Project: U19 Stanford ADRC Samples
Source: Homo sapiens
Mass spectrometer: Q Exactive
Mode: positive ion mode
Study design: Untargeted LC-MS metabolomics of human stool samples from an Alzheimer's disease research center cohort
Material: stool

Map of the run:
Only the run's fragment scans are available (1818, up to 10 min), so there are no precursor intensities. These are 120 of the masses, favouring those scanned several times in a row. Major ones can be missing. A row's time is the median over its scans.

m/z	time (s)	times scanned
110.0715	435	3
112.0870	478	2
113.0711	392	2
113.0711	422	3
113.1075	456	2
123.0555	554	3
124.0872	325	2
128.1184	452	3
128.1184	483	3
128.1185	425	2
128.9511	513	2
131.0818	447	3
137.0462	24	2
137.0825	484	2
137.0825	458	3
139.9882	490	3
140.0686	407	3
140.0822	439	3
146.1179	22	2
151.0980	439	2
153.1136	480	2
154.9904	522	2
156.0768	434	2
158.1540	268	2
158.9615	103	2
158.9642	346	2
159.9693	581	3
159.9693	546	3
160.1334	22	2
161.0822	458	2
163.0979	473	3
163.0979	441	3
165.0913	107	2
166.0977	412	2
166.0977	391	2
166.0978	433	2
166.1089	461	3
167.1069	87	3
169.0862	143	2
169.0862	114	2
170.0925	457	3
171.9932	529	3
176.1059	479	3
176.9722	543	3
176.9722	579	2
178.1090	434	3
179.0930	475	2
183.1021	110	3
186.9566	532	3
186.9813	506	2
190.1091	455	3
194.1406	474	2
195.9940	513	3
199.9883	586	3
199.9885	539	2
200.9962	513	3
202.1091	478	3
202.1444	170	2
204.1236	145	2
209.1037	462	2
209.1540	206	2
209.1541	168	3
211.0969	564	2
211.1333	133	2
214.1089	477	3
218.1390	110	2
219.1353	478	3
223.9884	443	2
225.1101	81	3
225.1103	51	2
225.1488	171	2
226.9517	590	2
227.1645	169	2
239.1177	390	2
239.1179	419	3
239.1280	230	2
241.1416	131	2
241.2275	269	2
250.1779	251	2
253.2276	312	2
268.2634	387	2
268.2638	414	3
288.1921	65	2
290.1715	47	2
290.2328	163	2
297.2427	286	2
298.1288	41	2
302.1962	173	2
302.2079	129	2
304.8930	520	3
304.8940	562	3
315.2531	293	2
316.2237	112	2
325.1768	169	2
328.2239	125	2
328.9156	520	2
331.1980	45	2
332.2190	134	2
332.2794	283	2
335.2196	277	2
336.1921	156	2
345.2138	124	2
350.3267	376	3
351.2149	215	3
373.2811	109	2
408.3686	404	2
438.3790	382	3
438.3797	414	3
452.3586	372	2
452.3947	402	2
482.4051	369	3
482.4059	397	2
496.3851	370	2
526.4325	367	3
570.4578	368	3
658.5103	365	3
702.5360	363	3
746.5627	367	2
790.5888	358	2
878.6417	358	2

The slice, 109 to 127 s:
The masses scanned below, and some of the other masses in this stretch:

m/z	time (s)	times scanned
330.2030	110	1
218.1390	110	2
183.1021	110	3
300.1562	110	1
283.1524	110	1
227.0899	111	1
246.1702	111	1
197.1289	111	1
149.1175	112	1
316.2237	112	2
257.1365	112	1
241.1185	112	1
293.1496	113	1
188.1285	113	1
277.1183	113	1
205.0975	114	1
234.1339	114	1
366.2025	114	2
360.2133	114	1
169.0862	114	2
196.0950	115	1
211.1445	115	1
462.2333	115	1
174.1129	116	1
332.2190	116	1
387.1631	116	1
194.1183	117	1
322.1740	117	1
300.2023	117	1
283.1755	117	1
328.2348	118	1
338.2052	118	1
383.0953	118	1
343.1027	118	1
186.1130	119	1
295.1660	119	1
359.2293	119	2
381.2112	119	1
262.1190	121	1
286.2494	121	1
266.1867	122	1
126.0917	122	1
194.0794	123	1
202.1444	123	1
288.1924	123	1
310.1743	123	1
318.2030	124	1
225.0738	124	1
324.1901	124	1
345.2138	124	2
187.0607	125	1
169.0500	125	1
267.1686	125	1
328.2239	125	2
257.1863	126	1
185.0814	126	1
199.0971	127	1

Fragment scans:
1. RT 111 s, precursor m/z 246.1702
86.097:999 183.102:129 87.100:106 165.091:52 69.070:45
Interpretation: Ion formula C12H24NO4+; adduct and structure open. Likely class: Carboxylic acids and derivatives.
Assigned peaks:
  69.070 C5H9+
  86.097 C5H12N+
  165.091 C10H13O2+
  183.102 C10H15O3+

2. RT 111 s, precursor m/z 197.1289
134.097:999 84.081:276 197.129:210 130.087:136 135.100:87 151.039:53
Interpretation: C10H17N2O2+; most likely C10H16N2O2 as [M+H]+. No structure assigned. Likely class: Carboxylic acids and derivatives.
Structure candidates for C10H16N2O2 [M+H]+, most likely first:
  alpha-Amino-1H-pyrrole-1-hexanoic acid, NC(CCCCn1cccc1)C(=O)O, p=0.26
  Amyclenomycin, NC1C=CC(CCC(N)C(=O)O)C=C1, p=0.04
  other, p=0.70
Assigned peaks:
  84.081 C5H10N+
  130.087 C6H12NO2+ (C4H5N lost)
  134.097 C9H12N+ (CH5NO2 lost)
  197.129 C10H17N2O2+ precursor

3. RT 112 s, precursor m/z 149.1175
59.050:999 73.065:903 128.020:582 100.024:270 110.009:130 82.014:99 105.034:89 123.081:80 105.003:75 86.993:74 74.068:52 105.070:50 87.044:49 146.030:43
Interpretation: C7H17O3+; most likely C7H16O3 as [M+H]+. No structure assigned. Likely class: Organooxygen compounds.
Assigned peaks:
  59.050 C3H7O+ (C4H10O2 lost)
  73.065 C4H9O+ (C3H8O2 lost)
  87.044 C4H7O2+

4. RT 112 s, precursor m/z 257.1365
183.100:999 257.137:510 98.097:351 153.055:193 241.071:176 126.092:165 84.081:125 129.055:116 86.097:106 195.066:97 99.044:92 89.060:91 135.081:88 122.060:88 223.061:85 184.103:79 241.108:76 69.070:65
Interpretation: Small ions: 153.055 C8H9O3+, 126.092 C7H12NO+, 122.060 C7H8NO+, 98.097 C6H12N+, 89.060 C4H9O2+, 86.097 C5H12N+, 84.081 C5H10N+, 69.070 C5H9+.

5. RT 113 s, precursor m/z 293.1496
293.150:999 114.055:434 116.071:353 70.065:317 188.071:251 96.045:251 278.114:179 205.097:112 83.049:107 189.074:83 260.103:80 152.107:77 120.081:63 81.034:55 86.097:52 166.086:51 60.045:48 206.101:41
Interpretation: C15H21N2O4+; most likely C15H20N2O4 as [M+H]+. No structure assigned. A better scan would help confirm this.
Assigned peaks:
  60.045 C2H6NO+
  70.065 C4H8N+
  81.034 C5H5O+
  83.049 C5H7O+
  86.097 C5H12N+
  96.045 C5H6NO+
  114.055 C5H8NO2+
  116.071 C5H10NO2+
  120.081 C8H10N+
  152.107 C9H14NO+
  166.086 C9H12NO2+
  188.071 C11H10NO2+
  205.097 C11H13N2O2+ (C4H8O2 lost)
  293.150 C15H21N2O4+ precursor

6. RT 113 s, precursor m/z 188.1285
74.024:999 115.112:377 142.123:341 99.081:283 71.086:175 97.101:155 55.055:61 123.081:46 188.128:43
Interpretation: [M+H]+ of C9H17NO3, probably 2-amino-4-oxononanoic acid, CCCCCC(=O)CC(N)C(=O)O. Likely class: Carboxylic acids and derivatives.
Structure candidates for C9H17NO3 [M+H]+, most likely first:
  2-amino-4-oxononanoic acid, CCCCCC(=O)CC(N)C(=O)O, p=0.70
  other, p=0.30
Assigned peaks:
  55.055 C4H7+
  71.086 C5H11+ from *CCCCC
  74.024 C2H4NO2+
  97.101 C7H13+ (C2H5NO3 lost)
  99.081 C6H11O+ from *C(=O)CCCCC
  115.112 C7H15O+ from *CC(=O)CCCCC
  123.081 C8H11O+
  142.123 C8H16NO+ (CH2O2 lost)
  188.128 C9H18NO3+ precursor

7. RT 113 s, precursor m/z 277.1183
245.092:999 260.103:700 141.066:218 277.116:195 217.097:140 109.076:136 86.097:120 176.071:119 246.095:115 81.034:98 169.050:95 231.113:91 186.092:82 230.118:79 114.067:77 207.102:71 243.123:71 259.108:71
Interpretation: C14H17N2O4+; most likely C14H16N2O4 as [M+H]+. No structure assigned.
Assigned peaks:
  81.034 C5H5O+
  86.097 C5H12N+
  109.076 C6H9N2+
  141.066 C6H9N2O2+
  169.050 C8H9O4+
  176.071 C10H10NO2+
  186.092 C12H12NO+ (C2H5NO3 lost)
  207.102 C12H15O3+ (C2H2N2O lost)
  217.097 C12H13N2O2+ (C2H4O2 lost)
  231.113 C13H15N2O2+ (CH2O2 lost)
  245.092 C13H13N2O3+ (CH4O lost)
  259.108 C14H15N2O3+ (H2O lost)
  277.116 C14H17N2O4+ precursor

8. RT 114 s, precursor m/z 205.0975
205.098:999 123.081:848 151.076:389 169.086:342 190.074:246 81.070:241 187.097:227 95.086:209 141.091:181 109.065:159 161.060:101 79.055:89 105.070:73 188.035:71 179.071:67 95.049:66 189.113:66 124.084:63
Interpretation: C11H13N2O2+; most likely C11H12N2O2 as [M+H]+. No structure assigned.
Assigned peaks:
  79.055 C6H7+
  81.070 C6H9+
  95.049 C6H7O+
  95.086 C7H11+
  105.070 C8H9+
  109.065 C7H9O+ (C4H4N2O lost)
  123.081 C8H11O+ (C3H2N2O lost)
  151.076 C9H11O2+ (C2H2N2 lost)
  161.060 C10H9O2+ (CH4N2 lost)
  190.074 C10H10N2O2+•
  205.098 C11H13N2O2+ precursor

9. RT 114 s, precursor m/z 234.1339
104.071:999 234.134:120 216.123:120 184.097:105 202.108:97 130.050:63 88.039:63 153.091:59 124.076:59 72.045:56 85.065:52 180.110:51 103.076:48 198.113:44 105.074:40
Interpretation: [M+H]+ of C10H19NO5; best candidate, uncertain: Methyl pantothenate, COC(=O)CCNC(=O)C(O)C(C)(C)CO. Likely class: Carboxylic acids and derivatives.
Structure candidates for C10H19NO5 [M+H]+, most likely first:
  Methyl pantothenate, COC(=O)CCNC(=O)C(O)C(C)(C)CO, p=0.64
  other, p=0.36
Assigned peaks:
  72.045 C3H6NO+
  85.065 C5H9O+
  88.039 C3H6NO2+
  103.076 C5H11O2+
  104.071 C4H10NO2+
  124.076 C7H10NO+
  130.050 C5H8NO3+
  153.091 C9H13O2+
  184.097 C9H14NO3+
  198.113 C10H16NO3+ (2 H2O lost)
  202.108 C9H16NO4+ (CH4O lost)
  216.123 C10H18NO4+ (H2O lost)
  234.134 C10H20NO5+ precursor

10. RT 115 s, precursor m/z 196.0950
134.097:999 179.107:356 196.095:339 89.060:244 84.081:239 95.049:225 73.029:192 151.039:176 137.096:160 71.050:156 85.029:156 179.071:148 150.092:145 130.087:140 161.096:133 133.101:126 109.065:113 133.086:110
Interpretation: Ion formula C8H15NNaO3+; adduct and structure open. Another ion of the same compound would help confirm this.

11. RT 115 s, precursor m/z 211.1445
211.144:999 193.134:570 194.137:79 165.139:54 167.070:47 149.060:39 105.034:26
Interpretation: Ion formula C11H19N2O2+; adduct and structure open.
Assigned peaks:
  105.034 C7H5O+
  165.139 C10H17N2+ (CH2O2 lost)
  193.134 C11H17N2O+ (H2O lost)
  211.144 C11H19N2O2+ precursor

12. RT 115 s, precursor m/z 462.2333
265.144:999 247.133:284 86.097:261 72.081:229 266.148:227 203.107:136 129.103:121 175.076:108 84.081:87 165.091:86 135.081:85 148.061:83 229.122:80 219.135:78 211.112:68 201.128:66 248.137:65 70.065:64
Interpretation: Ion formula C21H36NO10+; adduct and structure open. Likely class: Prenol lipids.
Assigned peaks:
  135.081 C9H11O+
  165.091 C10H13O2+
  175.076 C11H11O2+
  201.128 C14H17O+
  203.107 C13H15O2+
  211.112 C15H15O+
  229.122 C15H17O2+
  247.133 C15H19O3+
  265.144 C15H21O4+

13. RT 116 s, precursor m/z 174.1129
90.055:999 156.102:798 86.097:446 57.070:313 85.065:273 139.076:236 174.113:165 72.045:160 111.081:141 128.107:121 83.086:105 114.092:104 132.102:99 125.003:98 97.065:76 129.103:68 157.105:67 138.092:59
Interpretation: Ion formula C8H16NO3+; adduct and structure open. Likely class: Carboxylic acids and derivatives.
Assigned peaks:
  57.070 C4H9+
  72.045 C3H6NO+
  83.086 C6H11+ (C2H5NO3 lost)
  85.065 C5H9O+ (C3H7NO2 lost)
  86.097 C5H12N+ (C3H4O3 lost)
  90.055 C3H8NO2+ (C5H8O lost)
  97.065 C6H9O+ (C2H7NO2 lost)
  111.081 C7H11O+ (CH5NO2 lost)
  114.092 C6H12NO+ (C2H4O2 lost)
  128.107 C7H14NO+ (CH2O2 lost)
  132.102 C6H14NO2+ (C2H2O lost)
  138.092 C8H12NO+ (2 H2O lost)
  139.076 C8H11O2+ (H2O + NH3 lost)
  156.102 C8H14NO2+ (H2O lost)
  174.113 C8H16NO3+ precursor

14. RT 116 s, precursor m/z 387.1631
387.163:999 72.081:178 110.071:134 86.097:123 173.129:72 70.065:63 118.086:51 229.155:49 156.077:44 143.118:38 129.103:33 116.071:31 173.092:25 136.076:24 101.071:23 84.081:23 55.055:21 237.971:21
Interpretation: Small ions: 173.129 C8H17N2O2+, 173.092 C7H13N2O3+, 156.077 C6H10N3O2+, 143.118 C7H15N2O+, 136.076 C8H10NO+, 129.103 C6H13N2O+, 118.086 C5H12NO2+, 116.071 C5H10NO2+, 110.071 C5H8N3+, 101.071 C4H9N2O+, 86.097 C5H12N+, 84.081 C5H10N+, 72.081 C4H10N+, 70.065 C4H8N+, 55.055 C4H7+. Commonly read as 110.071 (histidine immonium), 86.097 (leucine or isoleucine immonium), 70.065 (proline immonium), though other structures fit. Tentative formulas, best first: C14H23N6O7+ 0.26.

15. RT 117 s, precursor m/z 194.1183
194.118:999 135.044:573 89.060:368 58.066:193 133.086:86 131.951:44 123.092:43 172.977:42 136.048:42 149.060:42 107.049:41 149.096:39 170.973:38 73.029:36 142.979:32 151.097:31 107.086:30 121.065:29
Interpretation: Ion formula probably C11H16NO2+.
Structure candidates for C11H16NO2 [M]+, most likely first:
  (3-carboxyphenyl)methyl-trimethylazanium, C[N+](C)(C)Cc1cccc(C(=O)O)c1, p=0.30
  (4-carboxyphenyl)methyl-trimethylazanium, C[N+](C)(C)Cc1ccc(C(=O)O)cc1, p=0.05
  other, p=0.65
Assigned peaks:
  58.066 C3H8N+
  73.029 C3H5O2+
  107.049 C7H7O+ (C4H9NO lost)
  107.086 C8H11+ (C3H5NO2 lost)
  121.065 C8H9O+ (C3H7NO lost)
  135.044 C8H7O2+ (C3H9N lost)
  149.060 C9H9O2+ (C2H7N lost)
  149.096 C10H13O+ (CH3NO lost)
  194.118 C11H16NO2+ precursor

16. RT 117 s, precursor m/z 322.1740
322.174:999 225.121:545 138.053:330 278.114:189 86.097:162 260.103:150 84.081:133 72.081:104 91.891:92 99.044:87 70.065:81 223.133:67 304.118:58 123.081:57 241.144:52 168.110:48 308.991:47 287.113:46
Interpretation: C14H25N3NaO4+; most likely C14H25N3O4 as [M+Na]+. No structure assigned.
Assigned peaks:
  70.065 C4H8N+
  72.081 C4H10N+
  84.081 C5H10N+
  86.097 C5H12N+
  99.044 C5H7O2+
  123.081 C8H11O+
  138.053 C5H9NNaO2+
  223.133 C13H19O3+ (CH6N3NaO lost)
  225.121 C9H18N2NaO3+ (C5H7NO lost)
  241.144 C13H21O4+ (CH4N3Na lost)
  322.174 C14H25N3NaO4+ precursor

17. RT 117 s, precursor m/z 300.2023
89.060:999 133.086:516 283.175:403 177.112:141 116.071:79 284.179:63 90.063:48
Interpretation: C12H26O7, seen as [M+NH4]+; assigned to Hexaethylene glycol, OCCOCCOCCOCCOCCOCCO. Likely class: Organooxygen compounds.
Structure candidates for C12H26O7 [M+NH4]+, most likely first:
  Hexaethylene glycol, OCCOCCOCCOCCOCCOCCO, p=0.93
  other, p=0.07
Assigned peaks:
  89.060 C4H9O2+ from *CCOCCO
  133.086 C6H13O3+ from *CCOCCOCCO
  283.175 C12H27O7+ (NH3 lost)

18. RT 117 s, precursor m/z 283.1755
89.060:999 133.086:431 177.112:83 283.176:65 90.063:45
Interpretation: Appears at about the same time as scan 17, and together they fit one molecule, C12H26O7, as [M+NH4]+ there and [M+H]+ here. Level 2: Hexaethylene glycol | C12H26O7 | [M+H]+ | OCCOCCOCCOCCOCCOCCO. (Organooxygen compounds).
Assigned peaks:
  89.060 C4H9O2+ from *CCOCCO
  133.086 C6H13O3+ from *CCOCCOCCO
  177.112 C8H17O4+ from *CCOCCOCCOCCO
  283.176 C12H27O7+ precursor

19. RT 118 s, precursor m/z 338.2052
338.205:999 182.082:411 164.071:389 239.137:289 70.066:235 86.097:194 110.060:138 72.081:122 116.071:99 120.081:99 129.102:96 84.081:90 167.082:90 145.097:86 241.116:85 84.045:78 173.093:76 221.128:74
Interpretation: C15H29N3NaO4+; most likely C15H29N3O4 as [M+Na]+. No structure assigned.
Structure candidates for C15H29N3O4 [M+Na]+, most likely first:
  CC(C)C(N)C(=O)NC(C(=O)NC(C(=O)O)C(C)C)C(C)C, p=0.10
  other, p=0.90
Assigned peaks:
  70.066 C4H8N+
  72.081 C4H10N+
  84.045 C4H6NO+
  84.081 C5H10N+
  86.097 C5H12N+
  110.060 C6H8NO+
  116.071 C5H10NO2+
  120.081 C8H10N+
  129.102 C6H13N2O+
  145.097 C6H13N2O2+
  164.071 C9H10NO2+
  167.082 C8H11N2O2+
  173.093 C7H13N2O3+
  182.082 C9H12NO3+
  221.128 C12H17N2O2+
  239.137 C10H20N2NaO3+ (C5H9NO lost)
  241.116 C9H18N2NaO4+ (C6H11N lost)
  338.205 C15H29N3NaO4+ precursor

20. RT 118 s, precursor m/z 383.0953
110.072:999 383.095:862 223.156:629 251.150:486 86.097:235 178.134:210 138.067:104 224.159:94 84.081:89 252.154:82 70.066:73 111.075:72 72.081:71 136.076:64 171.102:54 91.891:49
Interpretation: Small ions: 171.102 C9H15O3+, 138.067 C6H8N3O+, 136.076 C8H10NO+, 110.072 C5H8N3+, 86.097 C5H12N+, 84.081 C5H10N+, 72.081 C4H10N+, 70.066 C4H8N+. Commonly read as 110.072 (histidine immonium), 86.097 (leucine or isoleucine immonium), though other structures fit.

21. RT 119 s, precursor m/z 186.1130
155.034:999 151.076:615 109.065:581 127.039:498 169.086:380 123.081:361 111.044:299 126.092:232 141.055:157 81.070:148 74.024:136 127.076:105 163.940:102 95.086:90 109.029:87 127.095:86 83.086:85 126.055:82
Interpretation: Ion formula C9H16NO3+; adduct and structure open.
Assigned peaks:
  74.024 C2H4NO2+
  81.070 C6H9+
  83.086 C6H11+
  95.086 C7H11+ (C2H5NO3 lost)
  109.029 C6H5O2+
  109.065 C7H9O+ (C2H7NO2 lost)
  111.044 C6H7O2+ (C3H9NO lost)
  123.081 C8H11O+ (CH5NO2 lost)
  126.055 C6H8NO2+ (C3H8O lost)
  126.092 C7H12NO+ (C2H4O2 lost)
  127.039 C6H7O3+ (C3H9N lost)
  127.076 C7H11O2+ (C2H5NO lost)
  141.055 C7H9O3+ (C2H7N lost)
  151.076 C9H11O2+ (H2O + NH3 lost)
  169.086 C9H13O3+ (NH3 lost)

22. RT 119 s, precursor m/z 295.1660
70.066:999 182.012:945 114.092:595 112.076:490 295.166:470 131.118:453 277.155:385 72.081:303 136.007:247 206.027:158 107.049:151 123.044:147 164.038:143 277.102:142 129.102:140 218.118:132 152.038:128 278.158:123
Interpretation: Tentatively H-Tyr-Ile-OH, CCC(C)C(NC(=O)C(N)Cc1ccc(O)cc1)C(=O)O or a related isomer (C15H22N2O4, [M+H]+). Likely class: Carboxylic acids and derivatives. A better scan would help confirm this.
Assigned peaks:
  70.066 C4H8N+
  72.081 C4H10N+
  107.049 C7H7O+
  112.076 C6H10NO+
  114.092 C6H12NO+
  123.044 C7H7O2+
  129.102 C6H13N2O+
  131.118 C6H15N2O+
  218.118 C13H16NO2+ (C2H7NO2 lost)
  277.155 C15H21N2O3+ (H2O lost)
  295.166 C15H23N2O4+ precursor

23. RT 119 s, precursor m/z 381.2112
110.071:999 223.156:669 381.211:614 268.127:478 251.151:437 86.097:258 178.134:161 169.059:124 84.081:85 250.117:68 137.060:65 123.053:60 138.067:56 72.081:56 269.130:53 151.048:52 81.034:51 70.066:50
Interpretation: C16H30N4NaO5+; most likely C16H30N4O5 as [M+Na]+. No structure assigned. A better scan would help confirm this.
Assigned peaks:
  70.066 C4H8N+
  72.081 C4H10N+
  81.034 C5H5O+
  84.081 C5H10N+
  86.097 C5H12N+
  110.071 C5H8N3+
  123.053 C4H8N2NaO+
  137.060 C8H9O2+
  138.067 C6H8N3O+
  151.048 C5H8N2NaO2+
  169.059 C5H10N2NaO3+
  178.134 C10H16N3+
  223.156 C11H19N4O+
  250.117 C10H17N3NaO3+
  251.151 C12H19N4O2+
  268.127 C10H19N3NaO4+
  381.211 C16H30N4NaO5+ precursor

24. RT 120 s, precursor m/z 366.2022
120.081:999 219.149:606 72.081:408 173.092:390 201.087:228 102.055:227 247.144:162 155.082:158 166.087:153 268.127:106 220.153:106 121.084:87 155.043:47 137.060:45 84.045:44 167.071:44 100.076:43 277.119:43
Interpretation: Tentatively Val-Phe-Thr, CC(C)C(N)C(=O)NC(Cc1ccccc1)C(=O)NC(C(=O)O)C(C)O or a related isomer (C18H27N3O5, [M+H]+). Likely class: Polypeptides.
Assigned peaks:
  72.081 C4H10N+
  84.045 C4H6NO+
  100.076 C5H10NO+
  102.055 C4H8NO2+
  120.081 C8H10N+
  137.060 C8H9O2+
  155.082 C7H11N2O2+
  166.087 C9H12NO2+
  167.071 C9H11O3+
  173.092 C7H13N2O3+
  201.087 C8H13N2O4+
  219.149 C13H19N2O+
  247.144 C14H19N2O2+
  277.119 C14H17N2O4+ (C4H11NO lost)

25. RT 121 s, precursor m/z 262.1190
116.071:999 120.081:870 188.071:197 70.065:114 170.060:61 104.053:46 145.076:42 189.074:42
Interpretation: Likely Glycyl-tryptophan, NCC(=O)NC(Cc1c[nH]c2ccccc12)C(=O)O or a close isomer (C13H15N3O3, [M+H]+). Likely class: Carboxylic acids and derivatives.
Assigned peaks:
  70.065 C4H8N+
  116.071 C5H10NO2+
  120.081 C8H10N+
  145.076 C9H9N2+
  170.060 C11H8NO+ (C2H8N2O2 lost)
  188.071 C11H10NO2+ (C2H6N2O lost)

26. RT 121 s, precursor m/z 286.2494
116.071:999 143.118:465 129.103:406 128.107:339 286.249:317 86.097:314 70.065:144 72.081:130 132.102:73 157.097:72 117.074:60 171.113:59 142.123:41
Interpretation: Ion formula probably C15H32N3O2+.
Assigned peaks:
  70.065 C4H8N+
  72.081 C4H10N+
  86.097 C5H12N+
  116.071 C5H10NO2+
  128.107 C7H14NO+
  129.103 C6H13N2O+
  132.102 C6H14NO2+
  142.123 C8H16NO+
  143.118 C7H15N2O+
  157.097 C7H13N2O2+
  171.113 C8H15N2O2+
  286.249 C15H32N3O2+ precursor

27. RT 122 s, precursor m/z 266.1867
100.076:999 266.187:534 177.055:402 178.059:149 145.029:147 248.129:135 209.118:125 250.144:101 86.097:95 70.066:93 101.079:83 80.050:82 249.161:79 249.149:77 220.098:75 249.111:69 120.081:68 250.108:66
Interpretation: Ion formula probably C14H24N3O2+.
Assigned peaks:
  70.066 C4H8N+
  80.050 C5H6N+
  86.097 C5H12N+
  100.076 C5H10NO+
  120.081 C8H10N+
  145.029 C9H5O2+
  249.161 C14H21N2O2+ (NH3 lost)
  266.187 C14H24N3O2+ precursor

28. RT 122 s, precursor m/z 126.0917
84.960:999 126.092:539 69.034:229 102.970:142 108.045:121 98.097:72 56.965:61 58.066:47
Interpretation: Ion formula probably C7H12NO+. Another ion of the same compound would help confirm this. Much of the strong signal is not assigned to this ion.

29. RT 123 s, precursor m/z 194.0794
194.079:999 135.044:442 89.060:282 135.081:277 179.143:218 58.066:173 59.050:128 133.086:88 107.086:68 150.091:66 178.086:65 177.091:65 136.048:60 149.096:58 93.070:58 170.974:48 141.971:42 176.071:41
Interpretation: C8H13NNaO3+; most likely C8H13NO3 as [M+Na]+. No structure assigned. Another ion of the same compound would help confirm this.
Assigned peaks:
  58.066 C3H8N+
  59.050 C3H7O+
  89.060 C4H9O2+
  93.070 C7H9+
  107.086 C8H11+ (H2NNaO3 lost)
  135.044 C8H7O2+
  194.079 C8H13NNaO3+ precursor

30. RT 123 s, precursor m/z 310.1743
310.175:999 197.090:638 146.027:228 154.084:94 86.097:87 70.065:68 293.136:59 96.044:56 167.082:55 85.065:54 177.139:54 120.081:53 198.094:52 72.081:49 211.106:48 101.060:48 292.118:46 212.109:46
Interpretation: C13H25N3NaO4+; most likely C13H25N3O4 as [M+Na]+. No structure assigned. A better scan would help confirm this.
Assigned peaks:
  70.065 C4H8N+
  72.081 C4H10N+
  85.065 C5H9O+
  86.097 C5H12N+
  96.044 C5H6NO+
  101.060 C5H9O2+
  120.081 C8H10N+
  154.084 C6H13NNaO2+
  167.082 C8H11N2O2+
  177.139 C11H17N2+
  197.090 C7H14N2NaO3+
  211.106 C8H16N2NaO3+ (C5H9NO lost)
  310.175 C13H25N3NaO4+ precursor

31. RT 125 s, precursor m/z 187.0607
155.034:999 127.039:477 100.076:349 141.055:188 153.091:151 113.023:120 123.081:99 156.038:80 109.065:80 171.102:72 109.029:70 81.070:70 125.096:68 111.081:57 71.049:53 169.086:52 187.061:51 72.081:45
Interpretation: C8H11O5+; most likely C8H10O5 as [M+H]+. No structure assigned.
Structure candidates for C8H10O5 [M+H]+, most likely first:
  methyl 2-(3-methoxy-5-oxo-2H-furan-2-yl)acetate, COC(=O)CC1OC(=O)C=C1OC, p=0.33
  methyl 2-(4-hydroxy-3-methyl-5-oxo-2H-furan-2-yl)acetate, COC(=O)CC1OC(=O)C(O)=C1C, p=0.04
  methyl 3-(2,5-dioxooxolan-3-yl)propanoate, COC(=O)CCC1CC(=O)OC1=O, p=0.03
  other, p=0.60
Assigned peaks:
  71.049 C4H7O+
  81.070 C6H9+
  109.029 C6H5O2+ (C2H6O3 lost)
  109.065 C7H9O+ (CH2O4 lost)
  113.023 C5H5O3+ (C3H6O2 lost)
  127.039 C6H7O3+ (C2H4O2 lost)
  141.055 C7H9O3+ (CH2O2 lost)
  155.034 C7H7O4+ (CH4O lost)
  187.061 C8H11O5+ precursor

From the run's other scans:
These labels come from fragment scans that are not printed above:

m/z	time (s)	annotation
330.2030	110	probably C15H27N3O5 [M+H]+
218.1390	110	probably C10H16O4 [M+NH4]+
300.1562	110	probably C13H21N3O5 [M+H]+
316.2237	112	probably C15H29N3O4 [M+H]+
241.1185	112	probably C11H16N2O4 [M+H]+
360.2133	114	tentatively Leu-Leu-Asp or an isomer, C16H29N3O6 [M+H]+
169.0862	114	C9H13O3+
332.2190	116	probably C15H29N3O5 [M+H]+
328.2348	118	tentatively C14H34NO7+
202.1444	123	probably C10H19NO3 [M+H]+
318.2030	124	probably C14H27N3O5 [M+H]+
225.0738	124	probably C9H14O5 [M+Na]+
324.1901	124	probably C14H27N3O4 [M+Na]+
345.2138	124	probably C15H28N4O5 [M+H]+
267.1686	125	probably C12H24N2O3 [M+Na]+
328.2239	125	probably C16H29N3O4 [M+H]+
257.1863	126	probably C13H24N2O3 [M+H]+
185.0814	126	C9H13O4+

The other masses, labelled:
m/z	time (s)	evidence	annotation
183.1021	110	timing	probably [M+H-H2O]+ of the molecule that gives 218.1390 (C10H16O4)
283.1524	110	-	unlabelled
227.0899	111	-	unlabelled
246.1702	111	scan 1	C12H24NO4+
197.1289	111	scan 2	probably C10H16N2O2 [M+H]+
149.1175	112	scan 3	probably C7H16O3 [M+H]+
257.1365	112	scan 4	unlabelled
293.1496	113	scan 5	probably C15H20N2O4 [M+H]+
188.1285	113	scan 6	likely 2-amino-4-oxononanoic acid, C9H17NO3 [M+H]+
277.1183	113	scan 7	probably C14H16N2O4 [M+H]+
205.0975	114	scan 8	probably C11H12N2O2 [M+H]+
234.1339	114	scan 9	tentatively Methyl pantothenate, C10H19NO5 [M+H]+
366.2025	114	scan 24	tentatively Val-Phe-Thr or an isomer, C18H27N3O5 [M+H]+
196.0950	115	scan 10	probably C8H15NNaO3+
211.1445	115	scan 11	C11H19N2O2+
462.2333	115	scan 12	C21H36NO10+
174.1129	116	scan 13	C8H16NO3+
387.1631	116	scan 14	unlabelled
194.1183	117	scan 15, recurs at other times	tentatively C11H16NO2+ (perhaps background, or a peak's tail)
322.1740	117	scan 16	probably C14H25N3O4 [M+Na]+
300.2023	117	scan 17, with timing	probably [M+NH4]+ of the molecule that gives 283.1755 (putatively Hexaethylene glycol), usually a lab contaminant
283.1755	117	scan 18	putatively Hexaethylene glycol, C12H26O7 [M+H]+, usually a lab contaminant
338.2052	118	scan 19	probably C15H29N3O4 [M+Na]+
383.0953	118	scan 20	unlabelled
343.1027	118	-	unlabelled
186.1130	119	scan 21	C9H16NO3+
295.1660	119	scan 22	tentatively H-Tyr-Ile-OH or an isomer, C15H22N2O4 [M+H]+
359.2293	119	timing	probably [M+H]+ of the molecule that gives 381.2112 (C16H30N4O5)
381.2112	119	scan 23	probably C16H30N4O5 [M+Na]+
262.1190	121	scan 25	likely Glycyl-tryptophan or an isomer, C13H15N3O3 [M+H]+
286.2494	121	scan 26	tentatively C15H32N3O2+
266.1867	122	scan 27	tentatively C14H24N3O2+
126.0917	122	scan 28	tentatively C7H12NO+ (the spectrum may be mixed)
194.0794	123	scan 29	probably C8H13NO3 [M+Na]+
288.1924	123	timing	probably [M+H]+ of the molecule that gives 310.1743 (C13H25N3O4)
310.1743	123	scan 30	probably C13H25N3O4 [M+Na]+
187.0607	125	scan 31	probably C8H10O5 [M+H]+
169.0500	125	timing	probably [M+H-H2O]+ of the molecule that gives 187.0607 (C8H10O5)
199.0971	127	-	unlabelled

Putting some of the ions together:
- At 110 s, 2 masses probably come from one molecule, C10H16O4: 218.1390 [M+NH4]+ and 183.1021 [M+H-H2O]+.
- At 117 s, 2 masses probably come from one molecule, putatively Hexaethylene glycol (C12H26O7), usually a lab contaminant: 283.1755 [M+H]+ and 300.2023 [M+NH4]+.
- At 119 s, 2 masses probably come from one molecule, C16H30N4O5: 381.2112 [M+Na]+ and 359.2293 [M+H]+.
- At 123 s, 2 masses probably come from one molecule, C13H25N3O4: 310.1743 [M+Na]+ and 288.1924 [M+H]+.
- At 125 s, 2 masses probably come from one molecule, C8H10O5: 187.0607 [M+H]+ and 169.0500 [M+H-H2O]+.